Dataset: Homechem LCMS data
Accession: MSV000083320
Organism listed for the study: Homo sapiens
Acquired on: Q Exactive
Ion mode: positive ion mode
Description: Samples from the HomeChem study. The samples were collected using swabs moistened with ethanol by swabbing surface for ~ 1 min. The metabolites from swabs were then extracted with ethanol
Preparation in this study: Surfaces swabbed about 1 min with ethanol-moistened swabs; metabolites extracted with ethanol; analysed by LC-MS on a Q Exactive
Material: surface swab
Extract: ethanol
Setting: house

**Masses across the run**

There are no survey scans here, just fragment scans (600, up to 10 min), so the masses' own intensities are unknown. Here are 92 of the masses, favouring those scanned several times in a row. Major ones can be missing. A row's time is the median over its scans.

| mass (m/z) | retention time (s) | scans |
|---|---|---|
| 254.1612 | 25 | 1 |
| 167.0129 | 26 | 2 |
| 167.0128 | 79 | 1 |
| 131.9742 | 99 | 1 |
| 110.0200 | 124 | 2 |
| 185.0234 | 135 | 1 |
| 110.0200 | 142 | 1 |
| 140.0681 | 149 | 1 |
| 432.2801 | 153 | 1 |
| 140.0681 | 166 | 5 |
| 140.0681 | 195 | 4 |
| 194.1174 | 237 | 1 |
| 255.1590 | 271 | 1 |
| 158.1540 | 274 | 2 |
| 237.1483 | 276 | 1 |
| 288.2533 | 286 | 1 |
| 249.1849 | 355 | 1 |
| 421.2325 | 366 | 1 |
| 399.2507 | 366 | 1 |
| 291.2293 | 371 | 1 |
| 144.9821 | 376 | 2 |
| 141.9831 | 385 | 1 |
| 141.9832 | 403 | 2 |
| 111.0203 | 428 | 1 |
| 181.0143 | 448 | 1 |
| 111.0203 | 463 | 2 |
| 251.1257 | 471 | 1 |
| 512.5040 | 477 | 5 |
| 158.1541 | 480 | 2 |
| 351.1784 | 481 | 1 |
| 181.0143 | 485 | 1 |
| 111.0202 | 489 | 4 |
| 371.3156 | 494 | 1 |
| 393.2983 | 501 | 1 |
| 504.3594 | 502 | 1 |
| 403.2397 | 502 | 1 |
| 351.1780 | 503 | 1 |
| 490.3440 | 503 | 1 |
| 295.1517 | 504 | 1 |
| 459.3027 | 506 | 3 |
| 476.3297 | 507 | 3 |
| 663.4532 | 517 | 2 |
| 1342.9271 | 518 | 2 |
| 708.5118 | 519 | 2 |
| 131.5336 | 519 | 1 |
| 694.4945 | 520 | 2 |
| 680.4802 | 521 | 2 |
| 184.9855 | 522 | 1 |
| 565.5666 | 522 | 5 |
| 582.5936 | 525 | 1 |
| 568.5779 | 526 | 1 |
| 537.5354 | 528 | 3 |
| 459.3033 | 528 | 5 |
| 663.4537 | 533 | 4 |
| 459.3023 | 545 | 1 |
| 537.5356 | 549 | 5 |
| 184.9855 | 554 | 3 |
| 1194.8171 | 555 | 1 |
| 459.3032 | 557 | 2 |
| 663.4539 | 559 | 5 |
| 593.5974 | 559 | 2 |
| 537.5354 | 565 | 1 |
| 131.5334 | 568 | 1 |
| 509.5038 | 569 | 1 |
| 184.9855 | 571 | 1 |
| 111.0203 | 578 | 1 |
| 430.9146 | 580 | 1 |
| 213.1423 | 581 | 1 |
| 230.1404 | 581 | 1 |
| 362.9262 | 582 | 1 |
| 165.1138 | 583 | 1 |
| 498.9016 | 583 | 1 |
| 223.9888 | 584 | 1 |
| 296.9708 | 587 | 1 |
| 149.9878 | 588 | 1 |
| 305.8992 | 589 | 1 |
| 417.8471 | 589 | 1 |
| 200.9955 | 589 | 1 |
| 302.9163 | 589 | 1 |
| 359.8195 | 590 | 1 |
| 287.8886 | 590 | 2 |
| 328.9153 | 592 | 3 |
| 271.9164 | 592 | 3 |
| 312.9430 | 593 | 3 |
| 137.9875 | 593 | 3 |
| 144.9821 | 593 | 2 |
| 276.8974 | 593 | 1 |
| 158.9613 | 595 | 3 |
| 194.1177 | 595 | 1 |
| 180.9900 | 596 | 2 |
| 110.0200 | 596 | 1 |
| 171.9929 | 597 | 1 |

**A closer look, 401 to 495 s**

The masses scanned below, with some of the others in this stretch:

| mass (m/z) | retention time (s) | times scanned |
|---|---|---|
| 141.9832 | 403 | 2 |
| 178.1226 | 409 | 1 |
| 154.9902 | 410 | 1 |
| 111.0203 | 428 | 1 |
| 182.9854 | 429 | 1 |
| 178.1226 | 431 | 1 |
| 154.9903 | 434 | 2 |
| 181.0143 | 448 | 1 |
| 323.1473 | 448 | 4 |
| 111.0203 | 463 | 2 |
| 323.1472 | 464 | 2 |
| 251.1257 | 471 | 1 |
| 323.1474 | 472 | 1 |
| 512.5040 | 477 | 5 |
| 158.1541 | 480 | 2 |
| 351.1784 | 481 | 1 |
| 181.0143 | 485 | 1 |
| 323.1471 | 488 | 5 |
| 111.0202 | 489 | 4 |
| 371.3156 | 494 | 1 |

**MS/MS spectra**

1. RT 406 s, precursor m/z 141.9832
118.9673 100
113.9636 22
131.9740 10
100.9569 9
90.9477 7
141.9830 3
Likely inorganic or metal-containing ion. This scan alone may not settle the call. Confidence 0.75.

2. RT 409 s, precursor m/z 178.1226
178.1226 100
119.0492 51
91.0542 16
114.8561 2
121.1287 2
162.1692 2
Composition C11H16NO+; not identified further. Confidence 1.00.
Annotated peaks: m/z 178.1226 C11H16NO+ (precursor); m/z 119.0492 C8H7O+ loss of C3H9N; m/z 91.0542 C7H7+ loss of C4H9NO

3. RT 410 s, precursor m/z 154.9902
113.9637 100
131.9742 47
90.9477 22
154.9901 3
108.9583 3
Likely inorganic or metal-containing ion. Confidence 0.80.

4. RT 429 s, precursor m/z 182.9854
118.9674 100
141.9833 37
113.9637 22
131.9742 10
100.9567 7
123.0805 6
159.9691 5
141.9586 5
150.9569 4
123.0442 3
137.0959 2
Likely inorganic or metal-containing ion. Confidence 0.80.

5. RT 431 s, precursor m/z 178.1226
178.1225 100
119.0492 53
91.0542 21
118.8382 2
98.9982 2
Composition C11H16NO+; not identified further. Confidence 1.00.
Annotated peaks: m/z 178.1225 C11H16NO+ (precursor); m/z 119.0492 C8H7O+ loss of C3H9N; m/z 91.0542 C7H7+ loss of C4H9NO

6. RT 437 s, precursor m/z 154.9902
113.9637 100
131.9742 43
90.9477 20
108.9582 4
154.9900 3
Likely inorganic or metal-containing ion. Confidence 0.80.

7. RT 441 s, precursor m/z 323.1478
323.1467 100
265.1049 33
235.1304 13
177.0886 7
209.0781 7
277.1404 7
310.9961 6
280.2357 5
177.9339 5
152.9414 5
Likely formula C15H24O6 ([M+Na]+, ion C15H24NaO6+). Confidence 0.94.
Annotated peaks: m/z 323.1467 C15H24NaO6+ (precursor); m/z 277.1404 C14H22NaO4+ loss of CH2O2; m/z 265.1049 C12H18NaO5+ loss of C3H6O; m/z 235.1304 C12H20NaO3+ loss of C3H4O3; m/z 209.0781 C9H14NaO4+; m/z 177.0886 C9H14NaO2+

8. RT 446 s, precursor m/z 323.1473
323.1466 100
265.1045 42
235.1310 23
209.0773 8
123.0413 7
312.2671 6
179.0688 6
Likely formula C15H24O6 ([M+Na]+, ion C15H24NaO6+). Confidence 0.96.
Annotated peaks: m/z 323.1466 C15H24NaO6+ (precursor); m/z 265.1045 C12H18NaO5+ loss of C3H6O; m/z 235.1310 C12H20NaO3+ loss of C3H4O3; m/z 209.0773 C9H14NaO4+; m/z 179.0688 C8H12NaO3+; m/z 123.0413 C5H8NaO2+

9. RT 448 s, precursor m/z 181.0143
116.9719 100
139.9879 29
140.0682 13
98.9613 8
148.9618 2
Likely inorganic or metal-containing ion. Confidence 0.80.

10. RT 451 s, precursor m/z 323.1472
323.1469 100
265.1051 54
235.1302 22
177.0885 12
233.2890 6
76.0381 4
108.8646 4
Likely formula C15H24O6 ([M+Na]+, ion C15H24NaO6+). Confidence 0.96.
Annotated peaks: m/z 323.1469 C15H24NaO6+ (precursor); m/z 265.1051 C12H18NaO5+ loss of C3H6O; m/z 235.1302 C12H20NaO3+ loss of C3H4O3; m/z 177.0885 C9H14NaO2+

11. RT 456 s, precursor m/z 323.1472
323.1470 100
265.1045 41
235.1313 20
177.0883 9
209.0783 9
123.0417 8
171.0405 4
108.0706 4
Likely formula C15H24O6 ([M+Na]+, ion C15H24NaO6+). Confidence 0.98.
Annotated peaks: m/z 323.1470 C15H24NaO6+ (precursor); m/z 265.1045 C12H18NaO5+ loss of C3H6O; m/z 235.1313 C12H20NaO3+ loss of C3H4O3; m/z 209.0783 C9H14NaO4+; m/z 177.0883 C9H14NaO2+; m/z 123.0417 C5H8NaO2+

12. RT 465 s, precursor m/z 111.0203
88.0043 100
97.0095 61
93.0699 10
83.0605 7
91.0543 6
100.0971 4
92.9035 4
Not annotated.

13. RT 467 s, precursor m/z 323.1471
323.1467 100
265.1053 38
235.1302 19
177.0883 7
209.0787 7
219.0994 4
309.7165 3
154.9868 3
Likely formula C15H24O6 ([M+Na]+, ion C15H24NaO6+). Confidence 0.97.
Annotated peaks: m/z 323.1467 C15H24NaO6+ (precursor); m/z 235.1302 C12H20NaO3+ loss of C3H4O3; m/z 219.0994 C11H16NaO3+; m/z 209.0787 C9H14NaO4+; m/z 177.0883 C9H14NaO2+

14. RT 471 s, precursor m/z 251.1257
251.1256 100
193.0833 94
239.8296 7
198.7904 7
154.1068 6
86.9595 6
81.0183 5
Ion formula probably C12H20NaO4+. Confidence 0.74.
Annotated peaks: m/z 251.1256 C12H20NaO4+ (precursor); m/z 193.0833 C9H14NaO3+ loss of C3H6O

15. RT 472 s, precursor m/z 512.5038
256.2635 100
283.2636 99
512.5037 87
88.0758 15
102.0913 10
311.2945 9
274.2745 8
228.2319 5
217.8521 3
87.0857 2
Composition C32H66NO3+; not identified further. Confidence 0.99.
Annotated peaks: m/z 512.5037 C32H66NO3+ (precursor); m/z 311.2945 C20H39O2+; m/z 283.2636 C18H35O2+; m/z 274.2745 C16H36NO2+; m/z 256.2635 C16H34NO+; m/z 228.2319 C14H30NO+; m/z 102.0913 C5H12NO+; m/z 88.0758 C4H10NO+

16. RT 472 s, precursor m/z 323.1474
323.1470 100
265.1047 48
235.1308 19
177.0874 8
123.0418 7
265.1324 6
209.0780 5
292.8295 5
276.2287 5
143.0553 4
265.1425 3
Likely formula C15H24O6 ([M+Na]+, ion C15H24NaO6+). Confidence 0.96.
Annotated peaks: m/z 323.1470 C15H24NaO6+ (precursor); m/z 265.1047 C12H18NaO5+ loss of C3H6O; m/z 235.1308 C12H20NaO3+ loss of C3H4O3; m/z 209.0780 C9H14NaO4+; m/z 123.0418 C5H8NaO2+

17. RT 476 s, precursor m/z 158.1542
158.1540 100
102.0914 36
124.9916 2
Likely formula C9H19NO ([M+H]+, ion C9H20NO+). This scan alone may not settle the call. Confidence 0.83.
Annotated peaks: m/z 158.1540 C9H20NO+ (precursor); m/z 102.0914 C5H12NO+ loss of C4H8

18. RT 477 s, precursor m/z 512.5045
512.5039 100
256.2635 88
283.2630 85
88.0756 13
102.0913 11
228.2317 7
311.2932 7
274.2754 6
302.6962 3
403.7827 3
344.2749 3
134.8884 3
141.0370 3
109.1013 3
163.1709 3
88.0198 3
Composition C32H66NO3+; not identified further. Confidence 0.99.
Annotated peaks: m/z 512.5039 C32H66NO3+ (precursor); m/z 311.2932 C20H39O2+; m/z 283.2630 C18H35O2+; m/z 274.2754 C16H36NO2+; m/z 256.2635 C16H34NO+; m/z 228.2317 C14H30NO+; m/z 102.0913 C5H12NO+; m/z 88.0756 C4H10NO+

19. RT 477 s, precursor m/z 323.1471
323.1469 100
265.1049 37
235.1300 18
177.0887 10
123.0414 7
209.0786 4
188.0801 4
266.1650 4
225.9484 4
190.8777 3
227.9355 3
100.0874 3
Likely formula C15H24O6 ([M+Na]+, ion C15H24NaO6+). Confidence 0.96.
Annotated peaks: m/z 323.1469 C15H24NaO6+ (precursor); m/z 265.1049 C12H18NaO5+ loss of C3H6O; m/z 235.1300 C12H20NaO3+ loss of C3H4O3; m/z 209.0786 C9H14NaO4+; m/z 188.0801 C10H13NaO2+•; m/z 177.0887 C9H14NaO2+; m/z 123.0414 C5H8NaO2+

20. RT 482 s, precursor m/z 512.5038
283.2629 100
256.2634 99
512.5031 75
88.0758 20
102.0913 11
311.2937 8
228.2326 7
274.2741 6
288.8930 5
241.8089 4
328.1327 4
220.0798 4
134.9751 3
Composition C32H66NO3+; not identified further. Confidence 0.99.
Annotated peaks: m/z 512.5031 C32H66NO3+ (precursor); m/z 311.2937 C20H39O2+; m/z 283.2629 C18H35O2+; m/z 274.2741 C16H36NO2+; m/z 256.2634 C16H34NO+; m/z 228.2326 C14H30NO+; m/z 102.0913 C5H12NO+; m/z 88.0758 C4H10NO+

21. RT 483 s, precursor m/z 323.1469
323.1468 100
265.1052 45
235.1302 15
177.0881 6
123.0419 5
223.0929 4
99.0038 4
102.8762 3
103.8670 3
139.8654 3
Likely formula C15H24O6 ([M+Na]+, ion C15H24NaO6+). Confidence 0.96.
Annotated peaks: m/z 323.1468 C15H24NaO6+ (precursor); m/z 265.1052 C12H18NaO5+ loss of C3H6O; m/z 235.1302 C12H20NaO3+ loss of C3H4O3; m/z 223.0929 C10H16NaO4+; m/z 177.0881 C9H14NaO2+; m/z 123.0419 C5H8NaO2+

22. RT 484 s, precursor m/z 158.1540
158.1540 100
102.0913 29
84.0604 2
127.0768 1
Likely formula C9H19NO ([M+H]+, ion C9H20NO+). Confidence 0.91.
Annotated peaks: m/z 158.1540 C9H20NO+ (precursor); m/z 102.0913 C5H12NO+ loss of C4H8

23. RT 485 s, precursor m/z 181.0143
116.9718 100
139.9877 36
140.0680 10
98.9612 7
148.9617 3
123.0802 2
Likely inorganic or metal-containing ion. Confidence 0.80.

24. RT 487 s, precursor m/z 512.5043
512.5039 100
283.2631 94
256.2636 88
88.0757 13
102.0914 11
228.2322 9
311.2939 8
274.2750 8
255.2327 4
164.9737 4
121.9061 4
Composition C32H66NO3+; not identified further. Confidence 0.99.
Annotated peaks: m/z 512.5039 C32H66NO3+ (precursor); m/z 311.2939 C20H39O2+; m/z 283.2631 C18H35O2+; m/z 274.2750 C16H36NO2+; m/z 256.2636 C16H34NO+; m/z 255.2327 C16H31O2+; m/z 228.2322 C14H30NO+; m/z 102.0914 C5H12NO+; m/z 88.0757 C4H10NO+

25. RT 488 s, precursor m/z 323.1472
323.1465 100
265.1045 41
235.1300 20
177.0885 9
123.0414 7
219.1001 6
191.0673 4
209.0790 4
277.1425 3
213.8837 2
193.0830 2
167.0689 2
Likely formula C15H24O6 ([M+Na]+, ion C15H24NaO6+). Confidence 0.98.
Annotated peaks: m/z 323.1465 C15H24NaO6+ (precursor); m/z 277.1425 C14H22NaO4+ loss of CH2O2; m/z 265.1045 C12H18NaO5+ loss of C3H6O; m/z 235.1300 C12H20NaO3+ loss of C3H4O3; m/z 219.1001 C11H16NaO3+; m/z 209.0790 C9H14NaO4+; m/z 193.0830 C9H14NaO3+; m/z 191.0673 C9H12NaO3+; m/z 177.0885 C9H14NaO2+; m/z 167.0689 C7H12NaO3+; m/z 123.0414 C5H8NaO2+

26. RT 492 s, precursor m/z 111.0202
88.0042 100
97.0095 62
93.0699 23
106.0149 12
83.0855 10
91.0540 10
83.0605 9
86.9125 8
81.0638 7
Ion formula probably C2H8O3P+. This scan alone may not settle the call.

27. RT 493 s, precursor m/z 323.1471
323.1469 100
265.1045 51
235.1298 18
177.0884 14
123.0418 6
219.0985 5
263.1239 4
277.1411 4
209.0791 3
Likely formula C15H24O6 ([M+Na]+, ion C15H24NaO6+). Confidence 0.99.
Annotated peaks: m/z 323.1469 C15H24NaO6+ (precursor); m/z 277.1411 C14H22NaO4+ loss of CH2O2; m/z 265.1045 C12H18NaO5+ loss of C3H6O; m/z 263.1239 C13H20NaO4+ loss of C2H4O2; m/z 235.1298 C12H20NaO3+ loss of C3H4O3; m/z 219.0985 C11H16NaO3+; m/z 209.0791 C9H14NaO4+; m/z 177.0884 C9H14NaO2+; m/z 123.0418 C5H8NaO2+

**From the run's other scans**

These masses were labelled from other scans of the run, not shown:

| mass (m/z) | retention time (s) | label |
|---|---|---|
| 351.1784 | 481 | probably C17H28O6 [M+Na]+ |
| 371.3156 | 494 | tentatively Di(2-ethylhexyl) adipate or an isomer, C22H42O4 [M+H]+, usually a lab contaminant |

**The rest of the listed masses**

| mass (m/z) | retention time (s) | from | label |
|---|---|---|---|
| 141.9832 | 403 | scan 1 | probably an inorganic or metal-containing ion |
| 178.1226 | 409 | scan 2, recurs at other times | C11H16NO+ (perhaps background, or a peak's tail) |
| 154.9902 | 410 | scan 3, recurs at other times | probably an inorganic or metal-containing ion (perhaps background, or a peak's tail) |
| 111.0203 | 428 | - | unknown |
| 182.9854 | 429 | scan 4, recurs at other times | probably an inorganic or metal-containing ion (perhaps background, or a peak's tail) |
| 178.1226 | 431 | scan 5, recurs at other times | C11H16NO+ (perhaps background, or a peak's tail) |
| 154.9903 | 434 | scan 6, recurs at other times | probably an inorganic or metal-containing ion (perhaps background, or a peak's tail) |
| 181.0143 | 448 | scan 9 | probably an inorganic or metal-containing ion |
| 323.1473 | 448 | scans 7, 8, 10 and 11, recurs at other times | probably C15H24O6 [M+Na]+ (perhaps background, or a peak's tail) |
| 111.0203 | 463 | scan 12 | unknown |
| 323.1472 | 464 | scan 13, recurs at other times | probably C15H24O6 [M+Na]+ (perhaps background, or a peak's tail) |
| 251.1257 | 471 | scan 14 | tentatively C12H20NaO4+ |
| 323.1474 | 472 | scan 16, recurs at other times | probably C15H24O6 [M+Na]+ (perhaps background, or a peak's tail) |
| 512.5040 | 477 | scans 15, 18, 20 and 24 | C32H66NO3+ |
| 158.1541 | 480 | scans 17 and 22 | probably C9H19NO [M+H]+ |
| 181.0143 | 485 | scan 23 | probably an inorganic or metal-containing ion |
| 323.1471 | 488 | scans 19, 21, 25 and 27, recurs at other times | probably C15H24O6 [M+Na]+ (perhaps background, or a peak's tail) |
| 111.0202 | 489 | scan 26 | tentatively C2H8O3P+ |